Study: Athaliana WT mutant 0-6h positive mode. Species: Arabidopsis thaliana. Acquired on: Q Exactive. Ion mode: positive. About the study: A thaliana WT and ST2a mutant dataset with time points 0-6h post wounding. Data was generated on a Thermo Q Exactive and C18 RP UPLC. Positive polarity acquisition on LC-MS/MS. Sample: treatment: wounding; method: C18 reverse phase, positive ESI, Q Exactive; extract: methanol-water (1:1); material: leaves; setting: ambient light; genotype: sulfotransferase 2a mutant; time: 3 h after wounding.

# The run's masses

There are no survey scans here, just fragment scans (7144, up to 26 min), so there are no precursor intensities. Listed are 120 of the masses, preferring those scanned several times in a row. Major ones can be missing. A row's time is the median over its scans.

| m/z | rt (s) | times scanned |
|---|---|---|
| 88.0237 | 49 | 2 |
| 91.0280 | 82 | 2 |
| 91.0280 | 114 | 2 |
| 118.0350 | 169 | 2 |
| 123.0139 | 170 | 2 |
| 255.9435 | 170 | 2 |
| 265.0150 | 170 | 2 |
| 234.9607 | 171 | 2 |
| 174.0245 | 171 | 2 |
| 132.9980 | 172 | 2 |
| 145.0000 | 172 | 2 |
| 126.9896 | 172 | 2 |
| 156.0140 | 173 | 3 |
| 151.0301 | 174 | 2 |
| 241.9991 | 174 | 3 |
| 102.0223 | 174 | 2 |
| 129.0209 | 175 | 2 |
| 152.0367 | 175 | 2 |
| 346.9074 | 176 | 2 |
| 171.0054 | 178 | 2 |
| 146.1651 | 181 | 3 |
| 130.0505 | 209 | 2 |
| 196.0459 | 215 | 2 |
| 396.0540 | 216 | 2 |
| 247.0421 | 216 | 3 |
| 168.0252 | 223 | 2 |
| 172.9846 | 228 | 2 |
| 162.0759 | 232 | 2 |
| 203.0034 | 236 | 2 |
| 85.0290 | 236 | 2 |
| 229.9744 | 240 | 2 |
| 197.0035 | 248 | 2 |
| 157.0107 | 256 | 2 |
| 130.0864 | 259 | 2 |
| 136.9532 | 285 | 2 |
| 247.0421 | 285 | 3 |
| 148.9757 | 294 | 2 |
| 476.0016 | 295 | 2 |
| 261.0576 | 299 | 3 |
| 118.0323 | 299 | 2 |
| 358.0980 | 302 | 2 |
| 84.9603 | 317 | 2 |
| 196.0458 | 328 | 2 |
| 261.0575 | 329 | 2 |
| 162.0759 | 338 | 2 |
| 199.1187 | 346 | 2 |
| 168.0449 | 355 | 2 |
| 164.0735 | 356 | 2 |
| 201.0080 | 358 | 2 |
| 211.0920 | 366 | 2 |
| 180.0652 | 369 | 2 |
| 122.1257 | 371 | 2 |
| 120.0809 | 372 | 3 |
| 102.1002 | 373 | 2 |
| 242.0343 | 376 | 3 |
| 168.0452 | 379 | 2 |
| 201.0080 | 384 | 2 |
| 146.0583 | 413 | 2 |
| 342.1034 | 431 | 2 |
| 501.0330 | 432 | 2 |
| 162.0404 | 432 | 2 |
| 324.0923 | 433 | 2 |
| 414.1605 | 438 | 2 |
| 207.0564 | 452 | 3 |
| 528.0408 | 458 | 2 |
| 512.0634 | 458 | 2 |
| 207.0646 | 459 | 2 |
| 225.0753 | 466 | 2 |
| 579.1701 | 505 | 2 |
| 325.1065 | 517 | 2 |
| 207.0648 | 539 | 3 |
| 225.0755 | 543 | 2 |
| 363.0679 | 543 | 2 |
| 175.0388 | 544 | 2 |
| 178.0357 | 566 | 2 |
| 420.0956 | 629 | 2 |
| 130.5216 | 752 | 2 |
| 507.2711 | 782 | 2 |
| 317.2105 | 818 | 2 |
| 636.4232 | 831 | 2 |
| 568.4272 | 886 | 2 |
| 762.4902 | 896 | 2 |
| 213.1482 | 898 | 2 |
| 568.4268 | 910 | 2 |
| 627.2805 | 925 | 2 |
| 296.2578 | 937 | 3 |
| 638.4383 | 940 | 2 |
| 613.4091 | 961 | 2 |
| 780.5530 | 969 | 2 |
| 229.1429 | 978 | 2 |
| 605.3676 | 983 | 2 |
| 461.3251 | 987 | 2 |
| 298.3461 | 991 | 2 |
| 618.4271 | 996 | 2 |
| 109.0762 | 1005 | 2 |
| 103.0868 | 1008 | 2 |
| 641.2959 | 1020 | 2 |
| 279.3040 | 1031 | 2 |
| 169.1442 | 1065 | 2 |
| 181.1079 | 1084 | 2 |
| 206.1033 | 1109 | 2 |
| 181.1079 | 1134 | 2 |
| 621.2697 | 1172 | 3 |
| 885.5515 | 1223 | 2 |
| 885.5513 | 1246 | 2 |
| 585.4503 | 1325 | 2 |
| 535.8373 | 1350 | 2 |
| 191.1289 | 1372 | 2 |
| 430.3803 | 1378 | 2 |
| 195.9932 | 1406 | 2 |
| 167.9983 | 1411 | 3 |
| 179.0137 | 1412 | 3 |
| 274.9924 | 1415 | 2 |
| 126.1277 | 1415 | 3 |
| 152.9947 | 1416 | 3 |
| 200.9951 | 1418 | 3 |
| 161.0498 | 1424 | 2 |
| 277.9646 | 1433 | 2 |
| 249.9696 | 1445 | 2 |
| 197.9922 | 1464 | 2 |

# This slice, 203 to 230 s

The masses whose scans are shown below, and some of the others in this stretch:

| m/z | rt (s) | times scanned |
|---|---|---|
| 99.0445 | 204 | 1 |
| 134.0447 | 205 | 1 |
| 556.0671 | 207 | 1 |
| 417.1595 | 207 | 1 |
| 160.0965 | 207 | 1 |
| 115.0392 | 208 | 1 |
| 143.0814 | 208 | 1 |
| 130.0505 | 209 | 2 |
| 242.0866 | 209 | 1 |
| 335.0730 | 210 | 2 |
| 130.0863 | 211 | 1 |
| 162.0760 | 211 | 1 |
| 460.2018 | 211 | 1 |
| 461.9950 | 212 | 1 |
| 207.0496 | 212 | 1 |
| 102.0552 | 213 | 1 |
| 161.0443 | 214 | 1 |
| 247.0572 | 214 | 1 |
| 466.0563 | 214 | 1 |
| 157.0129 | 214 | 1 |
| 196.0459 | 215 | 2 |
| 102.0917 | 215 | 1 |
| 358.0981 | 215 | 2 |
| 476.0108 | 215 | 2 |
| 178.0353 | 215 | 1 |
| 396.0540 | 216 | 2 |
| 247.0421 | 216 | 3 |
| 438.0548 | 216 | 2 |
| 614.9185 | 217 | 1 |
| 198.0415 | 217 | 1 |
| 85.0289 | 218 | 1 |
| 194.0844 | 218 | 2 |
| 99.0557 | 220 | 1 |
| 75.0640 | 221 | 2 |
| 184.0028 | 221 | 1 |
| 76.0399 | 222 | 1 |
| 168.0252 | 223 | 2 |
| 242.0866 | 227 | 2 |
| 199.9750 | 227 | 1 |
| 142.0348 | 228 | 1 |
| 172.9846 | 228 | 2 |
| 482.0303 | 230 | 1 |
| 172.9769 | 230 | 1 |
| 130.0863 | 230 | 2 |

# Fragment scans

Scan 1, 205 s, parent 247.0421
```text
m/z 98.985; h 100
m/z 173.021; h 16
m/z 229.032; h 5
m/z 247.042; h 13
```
Ion C7H12NaO8+, likely [M+Na]+ of C7H12O8; structure open. A better scan would help confirm this. Confidence 0.92.
Chance of each structure for C7H12O8 [M+Na]+: 2,3-dihydroxy-3-(3,4,5-trihydroxyoxolan-2-yl)propanoic acid, O=C(O)C(O)C(O)C1OC(O)C(O)C1O: 10% | 2,3,4,5,6-pentahydroxy-7-oxoheptanoic acid, O=CC(O)C(O)C(O)C(O)C(O)C(=O)O: 8% | 2,3,4,5-tetrahydroxyheptanedioic acid, O=C(O)CC(O)C(O)C(O)C(O)C(=O)O: 5% | none of these: 77%
Fragment ions: 247.042: precursor | 229.032: C7H10NaO7+ (loss of H2O)

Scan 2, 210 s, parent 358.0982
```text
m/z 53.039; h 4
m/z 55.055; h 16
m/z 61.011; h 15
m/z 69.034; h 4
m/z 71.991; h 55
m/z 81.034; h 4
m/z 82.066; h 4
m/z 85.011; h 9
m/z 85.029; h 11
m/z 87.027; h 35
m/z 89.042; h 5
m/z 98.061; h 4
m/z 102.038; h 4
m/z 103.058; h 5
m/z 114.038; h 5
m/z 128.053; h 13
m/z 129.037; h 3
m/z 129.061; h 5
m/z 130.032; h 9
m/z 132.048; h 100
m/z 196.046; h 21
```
[M+H]+ of C12H23NO7S2; a weak lead is CS(=O)CCCCC(=NO)SC1OC(CO)C(O)C(O)C1O or something close to it. Confidence 0.55. Class: Organooxygen compounds.
Chance of each structure for C12H23NO7S2 [M+H]+: CS(=O)CCCCC(=NO)SC1OC(CO)C(O)C(O)C1O: 41% | none of these: 59%
Fragment ions: 132.048: C5H10NOS+ | 130.032: C5H8NOS+ | 128.053: C6H10NS+ | 114.038: C5H8NS+ | 103.058: C5H11S+ | 102.038: C4H8NS+ | 89.042: C4H9S+ | 87.027: C4H7S+ | 85.029: C4H5O2+ | 85.011: C4H5S+ | 82.066: C5H8N+ | 71.991: C2H2NS+ | 61.011: C2H5S+ | 55.055: C4H7+

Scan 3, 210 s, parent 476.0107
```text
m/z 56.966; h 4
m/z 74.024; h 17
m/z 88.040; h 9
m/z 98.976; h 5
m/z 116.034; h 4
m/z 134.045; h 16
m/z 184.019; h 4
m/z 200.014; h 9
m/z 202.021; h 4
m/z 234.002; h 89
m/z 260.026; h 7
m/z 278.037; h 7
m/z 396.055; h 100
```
[M+K]+ of C12H23NO10S3; a weak lead is Glucoraphanin, C[S+]([O-])CCCCC(=NOS(=O)(=O)O)SC1OC(CO)C(O)C(O)C1O or something close to it. Confidence 0.69.
Chance of each structure for C12H23NO10S3 [M+K]+: Glucoraphanin, C[S+]([O-])CCCCC(=NOS(=O)(=O)O)SC1OC(CO)C(O)C(O)C1O: 24% | none of these: 76%
Fragment ions: 396.055: C12H23KNO7S2+ (loss of SO3) | 278.037: C6H16NO7S2+ (loss of C6H7KO3S) | 260.026: C6H14NO6S2+ | 200.014: C6H11KNO2S+ | 134.045: C4H8NO4+ | 98.976: H3O4S+ | 88.040: C3H6NO2+ | 74.024: C2H4NO2+

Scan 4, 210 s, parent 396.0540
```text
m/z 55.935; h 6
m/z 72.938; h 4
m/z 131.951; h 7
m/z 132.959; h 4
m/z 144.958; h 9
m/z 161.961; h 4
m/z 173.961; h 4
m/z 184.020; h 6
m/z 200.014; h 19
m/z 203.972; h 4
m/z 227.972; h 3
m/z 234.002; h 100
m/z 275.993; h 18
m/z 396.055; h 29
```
Appears at about the same time as scan 2, and the two masses fit one molecule, C12H23NO7S2, as [M+H]+ there and [M+K]+ here. That would make the ion C12H23KNO7S2+.
Fragment ions: 396.055: precursor | 275.993: C11H11KNOS2+ | 200.014: C6H11KNO2S+ (loss of C6H12O5S) | 184.020: C6H11KNOS+

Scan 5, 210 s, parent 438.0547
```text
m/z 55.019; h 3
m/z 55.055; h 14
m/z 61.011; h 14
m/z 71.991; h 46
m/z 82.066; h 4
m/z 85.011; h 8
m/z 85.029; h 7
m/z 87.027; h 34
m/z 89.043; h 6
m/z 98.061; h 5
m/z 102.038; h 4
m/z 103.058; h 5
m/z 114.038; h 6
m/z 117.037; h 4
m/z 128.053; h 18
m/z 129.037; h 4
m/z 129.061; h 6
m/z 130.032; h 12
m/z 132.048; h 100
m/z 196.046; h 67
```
Appears at about the same time as scan 3, and the two masses fit one molecule, C12H23NO10S3, as [M+K]+ there and [M+H]+ here. Glucoraphanin, C12H23NO10S3, [M+H]+, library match (level 2). SMILES CS(=O)CCCCC(=NOS(=O)(=O)O)SC1OC(CO)C(O)C(O)C1O.
Fragment ions: 132.048: C5H10NOS+ | 130.032: C5H8NOS+ | 129.037: C6H9OS+ | 128.053: C6H10NS+ | 117.037: C5H9OS+ | 114.038: C5H8NS+ | 103.058: C5H11S+ | 102.038: C4H8NS+ | 98.061: C5H8NO+ | 89.043: C4H9S+ | 87.027: C4H7S+ | 85.029: C4H5O2+ | 85.011: C4H5S+ | 82.066: C5H8N+ | 71.991: C2H2NS+ | 61.011: C2H5S+ | 55.055: C4H7+ | 55.019: C3H3O+

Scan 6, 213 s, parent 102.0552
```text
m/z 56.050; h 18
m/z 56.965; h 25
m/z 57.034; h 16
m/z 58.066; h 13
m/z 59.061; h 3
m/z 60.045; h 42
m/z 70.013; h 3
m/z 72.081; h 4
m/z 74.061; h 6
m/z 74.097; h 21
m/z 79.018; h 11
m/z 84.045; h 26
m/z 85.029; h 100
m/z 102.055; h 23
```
Ion C4H8NO2+, likely [M+H]+ of C4H7NO2; structure open. Confidence 0.80.
Fragment ions: 102.055: precursor | 85.029: C4H5O2+ (loss of NH3) | 84.045: C4H6NO+ (loss of H2O) | 74.061: C3H8NO+ (loss of CO) | 60.045: C2H6NO+ (loss of C2H2O) | 58.066: C3H8N+ (loss of CO2) | 57.034: C3H5O+ (loss of CH3NO) | 56.050: C3H6N+ (loss of CH2O2)

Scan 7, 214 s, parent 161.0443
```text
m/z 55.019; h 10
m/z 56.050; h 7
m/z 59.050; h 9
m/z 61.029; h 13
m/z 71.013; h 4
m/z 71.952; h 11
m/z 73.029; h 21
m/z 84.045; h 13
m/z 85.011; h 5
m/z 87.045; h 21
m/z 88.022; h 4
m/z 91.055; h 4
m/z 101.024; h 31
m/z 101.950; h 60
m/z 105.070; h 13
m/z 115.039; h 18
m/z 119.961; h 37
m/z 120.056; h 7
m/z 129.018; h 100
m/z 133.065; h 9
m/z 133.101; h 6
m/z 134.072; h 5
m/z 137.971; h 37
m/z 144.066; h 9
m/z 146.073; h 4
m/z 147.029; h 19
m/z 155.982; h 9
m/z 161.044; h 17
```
Ion C6H9O5+, likely [M+H]+ of C6H8O5; structure open. Confidence 0.85.
Fragment ions: 161.044: precursor | 147.029: C5H7O5+ (loss of CH2) | 129.018: C5H5O4+ (loss of CH4O) | 115.039: C5H7O3+ (loss of CH2O2) | 101.024: C4H5O3+ (loss of C2H4O2) | 87.045: C4H7O2+ (loss of C2H2O3) | 73.029: C3H5O2+ (loss of C3H4O3) | 71.013: C3H3O2+ (loss of C3H6O3) | 61.029: C2H5O2+ (loss of C4H4O3) | 59.050: C3H7O+ (loss of C3H2O4) | 55.019: C3H3O+ (loss of C3H6O4)

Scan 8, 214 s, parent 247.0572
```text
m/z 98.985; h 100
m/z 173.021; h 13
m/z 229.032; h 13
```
[M+H]+ of C6H15O8P; a weak lead is glycero-3-phospho-(1'-glycerol), O=P(O)(OCC(O)CO)OCC(O)CO or something close to it. Confidence 0.52.
Chance of each structure for C6H15O8P [M+H]+: glycero-3-phospho-(1'-glycerol), O=P(O)(OCC(O)CO)OCC(O)CO: 42% | O=P(O)(OCC(O)CO)OC(CO)CO: 4% | none of these: 54%
Fragment ions: 173.021: C3H10O6P+ (loss of C3H6O2) | 98.985: H4O4P+ (loss of C6H12O4)

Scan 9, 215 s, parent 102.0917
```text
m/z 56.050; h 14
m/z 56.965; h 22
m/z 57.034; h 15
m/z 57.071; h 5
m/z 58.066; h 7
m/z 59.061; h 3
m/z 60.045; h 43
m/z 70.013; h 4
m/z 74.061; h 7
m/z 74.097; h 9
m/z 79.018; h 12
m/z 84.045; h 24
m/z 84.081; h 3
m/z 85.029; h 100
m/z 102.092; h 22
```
Best ion formula, uncertain: C5H12NO+. Much of the strong signal is not assigned to this ion.

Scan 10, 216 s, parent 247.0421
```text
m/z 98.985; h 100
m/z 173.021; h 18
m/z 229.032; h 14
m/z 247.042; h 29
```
Ion C7H12NaO8+, likely [M+Na]+ of C7H12O8; structure open. A better scan would help confirm this. Confidence 0.83.
Chance of each structure for C7H12O8 [M+Na]+: 2,3-dihydroxy-3-(3,4,5-trihydroxyoxolan-2-yl)propanoic acid, O=C(O)C(O)C(O)C1OC(O)C(O)C1O: 9% | 2,3,4,5,6-pentahydroxy-7-oxoheptanoic acid, O=CC(O)C(O)C(O)C(O)C(O)C(=O)O: 7% | 2,3,4,5-tetrahydroxyheptanedioic acid, O=C(O)CC(O)C(O)C(O)C(O)C(=O)O: 5% | none of these: 79%
Fragment ions: 247.042: precursor | 229.032: C7H10NaO7+ (loss of H2O)

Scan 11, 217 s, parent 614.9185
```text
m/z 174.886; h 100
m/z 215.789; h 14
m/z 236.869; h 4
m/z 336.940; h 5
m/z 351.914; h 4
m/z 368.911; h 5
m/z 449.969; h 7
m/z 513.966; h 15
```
Reads as inorganic or metal-containing ion. Confidence 0.80.

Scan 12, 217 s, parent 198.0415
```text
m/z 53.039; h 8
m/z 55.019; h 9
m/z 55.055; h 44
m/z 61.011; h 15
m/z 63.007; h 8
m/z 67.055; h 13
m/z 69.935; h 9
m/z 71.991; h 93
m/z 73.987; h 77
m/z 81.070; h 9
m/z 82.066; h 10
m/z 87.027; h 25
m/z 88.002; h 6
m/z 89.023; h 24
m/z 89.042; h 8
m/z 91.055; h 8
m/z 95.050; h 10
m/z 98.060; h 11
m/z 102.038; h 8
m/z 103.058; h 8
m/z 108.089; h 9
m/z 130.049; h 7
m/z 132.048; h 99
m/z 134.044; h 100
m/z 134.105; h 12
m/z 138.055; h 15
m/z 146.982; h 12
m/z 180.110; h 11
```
By mass alone: 95.050 C6H7O+, 91.055 C7H7+, 82.066 C5H8N+, 81.070 C6H9+, 67.055 C5H7+, 55.055 C4H7+, 55.019 C3H3O+, 53.039 C4H5+. No confident formula. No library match.

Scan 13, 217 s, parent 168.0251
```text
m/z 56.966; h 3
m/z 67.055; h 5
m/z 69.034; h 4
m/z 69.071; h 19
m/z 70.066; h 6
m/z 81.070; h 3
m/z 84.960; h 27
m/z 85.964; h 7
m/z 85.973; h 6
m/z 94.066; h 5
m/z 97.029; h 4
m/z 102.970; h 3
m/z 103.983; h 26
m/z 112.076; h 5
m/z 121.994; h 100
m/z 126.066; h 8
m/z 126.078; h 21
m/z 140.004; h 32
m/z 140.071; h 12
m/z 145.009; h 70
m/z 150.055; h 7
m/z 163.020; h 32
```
No confident formula. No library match.

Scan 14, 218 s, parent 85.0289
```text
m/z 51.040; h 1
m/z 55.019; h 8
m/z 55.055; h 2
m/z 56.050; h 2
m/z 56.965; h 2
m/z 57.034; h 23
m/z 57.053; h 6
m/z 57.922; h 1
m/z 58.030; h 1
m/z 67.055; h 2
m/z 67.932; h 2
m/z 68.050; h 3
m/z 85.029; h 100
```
Ion C4H5O2+, likely [M+H]+ of C4H4O2; structure open. Confidence 0.85.
Chance of each structure for C4H4O2 [M+H]+: 2(5H)-Furanone, O=C1C=CCO1: 14% | none of these: 86%
Fragment ions: 85.029: precursor | 57.034: C3H5O+ (loss of CO) | 55.019: C3H3O+ (loss of CH2O)

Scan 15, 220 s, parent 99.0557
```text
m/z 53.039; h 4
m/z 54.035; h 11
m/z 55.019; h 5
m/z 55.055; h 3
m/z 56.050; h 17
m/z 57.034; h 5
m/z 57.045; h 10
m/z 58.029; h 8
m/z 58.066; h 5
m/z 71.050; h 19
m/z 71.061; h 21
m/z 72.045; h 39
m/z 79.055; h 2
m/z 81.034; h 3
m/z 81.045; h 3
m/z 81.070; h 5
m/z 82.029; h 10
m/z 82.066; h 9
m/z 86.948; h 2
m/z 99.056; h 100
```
Ion C4H7N2O+, likely [M+H]+ of C4H6N2O; structure open. Confidence 0.84.
Chance of each structure for C4H6N2O [M+H]+: 4H-1,4-oxazin-3-amine, NC1=COC=CN1: 5% | 3-Amino-5-methylisoxazole, Cc1cc(N)no1: 5% | none of these: 90%
Fragment ions: 99.056: precursor | 82.029: C4H4NO+ (loss of NH3) | 81.045: C4H5N2+ (loss of H2O) | 72.045: C3H6NO+ (loss of HCN) | 71.061: C3H7N2+ (loss of CO) | 58.029: C2H4NO+ (loss of C2H3N) | 57.045: C2H5N2+ (loss of C2H2O) | 57.034: C3H5O+ (loss of CH2N2) | 56.050: C3H6N+ (loss of HNCO) | 55.019: C3H3O+ (loss of CH4N2) | 54.035: C3H4N+ (loss of CH3NO)

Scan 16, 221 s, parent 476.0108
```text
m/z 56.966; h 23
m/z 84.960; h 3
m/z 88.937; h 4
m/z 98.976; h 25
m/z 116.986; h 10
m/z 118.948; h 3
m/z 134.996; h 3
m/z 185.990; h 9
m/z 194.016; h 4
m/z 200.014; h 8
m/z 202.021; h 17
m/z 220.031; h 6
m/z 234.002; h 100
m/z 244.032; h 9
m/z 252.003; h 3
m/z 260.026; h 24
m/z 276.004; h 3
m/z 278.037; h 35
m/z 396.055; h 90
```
Appears at about the same time as scan 5, and the two masses fit one molecule, C12H23NO10S3, as [M+H]+ there and [M+K]+ here. [M+K]+ of C12H23NO10S3; a weak lead is Glucoraphanin, C[S+]([O-])CCCCC(=NOS(=O)(=O)O)SC1OC(CO)C(O)C(O)C1O or something close to it. Confidence 0.61.
Chance of each structure for C12H23NO10S3 [M+K]+: Glucoraphanin, C[S+]([O-])CCCCC(=NOS(=O)(=O)O)SC1OC(CO)C(O)C(O)C1O: 24% | none of these: 76%
Fragment ions: 278.037: C6H16NO7S2+ (loss of C6H7KO3S) | 260.026: C6H14NO6S2+ | 234.002: C5H9KNO7+ | 98.976: H3O4S+

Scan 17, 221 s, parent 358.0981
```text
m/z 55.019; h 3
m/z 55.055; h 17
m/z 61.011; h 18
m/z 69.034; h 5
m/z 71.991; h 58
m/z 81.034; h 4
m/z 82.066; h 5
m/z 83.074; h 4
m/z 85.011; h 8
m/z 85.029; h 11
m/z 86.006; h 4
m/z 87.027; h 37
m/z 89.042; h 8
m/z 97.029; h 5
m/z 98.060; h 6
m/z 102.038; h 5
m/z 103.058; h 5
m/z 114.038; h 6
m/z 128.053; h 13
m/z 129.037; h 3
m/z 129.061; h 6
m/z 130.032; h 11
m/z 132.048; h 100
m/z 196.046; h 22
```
[M+H]+ of C12H23NO7S2; a weak lead is CS(=O)CCCCC(=NO)SC1OC(CO)C(O)C(O)C1O or something close to it. Confidence 0.55.
Chance of each structure for C12H23NO7S2 [M+H]+: CS(=O)CCCCC(=NO)SC1OC(CO)C(O)C(O)C1O: 41% | none of these: 59%
Fragment ions: 132.048: C5H10NOS+ | 130.032: C5H8NOS+ | 128.053: C6H10NS+ | 114.038: C5H8NS+ | 103.058: C5H11S+ | 102.038: C4H8NS+ | 98.060: C5H8NO+ | 97.029: C5H5O2+ | 89.042: C4H9S+ | 87.027: C4H7S+ | 85.029: C4H5O2+ | 85.011: C4H5S+ | 82.066: C5H8N+ | 71.991: C2H2NS+ | 69.034: C4H5O+ | 61.011: C2H5S+ | 55.055: C4H7+

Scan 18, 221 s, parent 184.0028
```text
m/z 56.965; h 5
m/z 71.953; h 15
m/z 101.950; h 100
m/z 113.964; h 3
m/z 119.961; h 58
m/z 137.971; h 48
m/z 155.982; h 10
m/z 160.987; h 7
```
Reads as inorganic or metal-containing ion. Confidence 0.80.

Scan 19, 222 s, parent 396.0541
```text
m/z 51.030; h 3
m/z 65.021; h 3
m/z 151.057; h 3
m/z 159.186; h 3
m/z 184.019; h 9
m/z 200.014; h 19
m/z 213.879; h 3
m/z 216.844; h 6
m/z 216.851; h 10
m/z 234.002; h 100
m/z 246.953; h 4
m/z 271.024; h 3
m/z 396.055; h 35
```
This mass peaks at the same time as that of scan 2, and the two masses fit one molecule, C12H23NO7S2, as [M+H]+ there and [M+K]+ here. The ion is then C12H23KNO7S2+.
Fragment ions: 396.055: precursor | 200.014: C6H11KNO2S+ (loss of C6H12O5S) | 184.019: C6H11KNOS+

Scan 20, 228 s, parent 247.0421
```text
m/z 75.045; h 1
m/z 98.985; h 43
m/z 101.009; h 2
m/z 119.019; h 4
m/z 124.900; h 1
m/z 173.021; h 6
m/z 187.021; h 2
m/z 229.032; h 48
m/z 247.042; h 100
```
Ion C7H12NaO8+, likely [M+Na]+ of C7H12O8; structure open. A better scan would help confirm this. Confidence 0.92.
Chance of each structure for C7H12O8 [M+Na]+: 2,3-dihydroxy-3-(3,4,5-trihydroxyoxolan-2-yl)propanoic acid, O=C(O)C(O)C(O)C1OC(O)C(O)C1O: 10% | 2,3,4,5,6-pentahydroxy-7-oxoheptanoic acid, O=CC(O)C(O)C(O)C(O)C(O)C(=O)O: 8% | 2,3,4,5-tetrahydroxyheptanedioic acid, O=C(O)CC(O)C(O)C(O)C(O)C(=O)O: 5% | none of these: 77%
Fragment ions: 247.042: precursor | 229.032: C7H10NaO7+ (loss of H2O) | 187.021: C5H8NaO6+ (loss of C2H4O2)

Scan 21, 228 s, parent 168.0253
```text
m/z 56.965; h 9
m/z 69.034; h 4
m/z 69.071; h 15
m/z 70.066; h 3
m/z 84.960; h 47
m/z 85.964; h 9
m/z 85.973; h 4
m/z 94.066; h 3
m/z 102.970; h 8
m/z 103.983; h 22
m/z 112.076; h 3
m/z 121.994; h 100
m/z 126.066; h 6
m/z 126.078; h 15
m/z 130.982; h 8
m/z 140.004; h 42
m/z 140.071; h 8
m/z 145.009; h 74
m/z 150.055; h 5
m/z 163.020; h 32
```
No confident formula. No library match.

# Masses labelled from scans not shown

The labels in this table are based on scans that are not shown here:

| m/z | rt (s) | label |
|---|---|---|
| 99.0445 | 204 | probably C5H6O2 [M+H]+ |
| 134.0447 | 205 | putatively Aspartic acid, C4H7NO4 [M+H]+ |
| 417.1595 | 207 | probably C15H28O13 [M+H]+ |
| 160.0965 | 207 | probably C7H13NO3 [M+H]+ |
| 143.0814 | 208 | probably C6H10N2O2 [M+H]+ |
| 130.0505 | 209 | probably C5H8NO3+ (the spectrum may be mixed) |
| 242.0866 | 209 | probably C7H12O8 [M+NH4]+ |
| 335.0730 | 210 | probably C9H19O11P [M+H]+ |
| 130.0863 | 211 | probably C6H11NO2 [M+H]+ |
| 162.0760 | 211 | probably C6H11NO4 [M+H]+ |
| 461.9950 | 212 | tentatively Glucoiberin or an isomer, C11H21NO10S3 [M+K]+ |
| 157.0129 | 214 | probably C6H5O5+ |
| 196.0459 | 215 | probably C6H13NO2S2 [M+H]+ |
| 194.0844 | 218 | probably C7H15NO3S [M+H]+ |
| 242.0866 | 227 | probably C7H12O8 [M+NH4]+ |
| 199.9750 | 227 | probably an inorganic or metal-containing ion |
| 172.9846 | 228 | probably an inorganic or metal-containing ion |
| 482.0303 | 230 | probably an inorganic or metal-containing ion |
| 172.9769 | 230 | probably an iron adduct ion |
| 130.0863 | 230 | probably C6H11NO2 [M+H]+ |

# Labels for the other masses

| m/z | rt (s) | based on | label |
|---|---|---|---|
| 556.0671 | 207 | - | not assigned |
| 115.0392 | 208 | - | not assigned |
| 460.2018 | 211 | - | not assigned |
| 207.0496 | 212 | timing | probably [M+H-H2O]+ of the molecule that gives 242.0866 (C7H12O8) |
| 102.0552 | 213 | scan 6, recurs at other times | probably C4H7NO2 [M+H]+ (perhaps background, or a peak's tail) |
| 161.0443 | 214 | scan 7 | probably C6H8O5 [M+H]+ |
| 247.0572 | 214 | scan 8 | tentatively glycero-3-phospho-(1'-glycerol) or an isomer, C6H15O8P [M+H]+ |
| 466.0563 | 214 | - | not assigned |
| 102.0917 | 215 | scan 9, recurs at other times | tentatively C5H12NO+ (the spectrum may be mixed) (perhaps background, or a peak's tail) |
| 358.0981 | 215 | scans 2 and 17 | tentatively CS(=O)CCCCC(=NO)SC1OC(CO)C(O)C(O)C1O or an isomer, C12H23NO7S2 [M+H]+ |
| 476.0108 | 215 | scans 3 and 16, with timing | probably [M+K]+ of the molecule that gives 438.0548 (putatively Glucoraphanin) |
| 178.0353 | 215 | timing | probably [M+H-H2O]+ of the molecule that gives 196.0459 (C6H13NO2S2) |
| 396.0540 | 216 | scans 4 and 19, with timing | probably [M+K]+ of the molecule that gives 358.0981 (tentatively CS(=O)CCCCC(=NO)SC1OC(CO)C(O)C(O)C1O or an isomer) |
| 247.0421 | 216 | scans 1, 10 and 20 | probably C7H12O8 [M+Na]+ |
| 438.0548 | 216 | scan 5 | putatively Glucoraphanin, C12H23NO10S3 [M+H]+ |
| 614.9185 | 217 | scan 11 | probably an inorganic or metal-containing ion |
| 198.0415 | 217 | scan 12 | not assigned |
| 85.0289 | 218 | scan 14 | probably C4H4O2 [M+H]+ |
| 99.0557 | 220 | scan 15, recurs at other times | probably C4H6N2O [M+H]+ (perhaps background, or a peak's tail) |
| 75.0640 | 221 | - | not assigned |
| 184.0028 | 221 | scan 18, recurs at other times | probably an inorganic or metal-containing ion (perhaps background, or a peak's tail) |
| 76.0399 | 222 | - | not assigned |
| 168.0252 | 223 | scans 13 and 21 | not assigned |
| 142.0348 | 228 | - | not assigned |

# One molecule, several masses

- At 209 s, 2 masses probably come from one molecule, C7H12O8: 242.0866 [M+NH4]+ and 207.0496 [M+H-H2O]+.
- At 215 s, 2 masses probably come from one molecule, C6H13NO2S2: 196.0459 [M+H]+ and 178.0353 [M+H-H2O]+.
- At 215 s, 2 masses probably come from one molecule, tentatively CS(=O)CCCCC(=NO)SC1OC(CO)C(O)C(O)C1O or an isomer (C12H23NO7S2): 358.0981 [M+H]+ and 396.0540 [M+K]+.
- At 216 s, 2 masses probably come from one molecule, putatively Glucoraphanin (C12H23NO10S3): 438.0548 [M+H]+ and 476.0108 [M+K]+.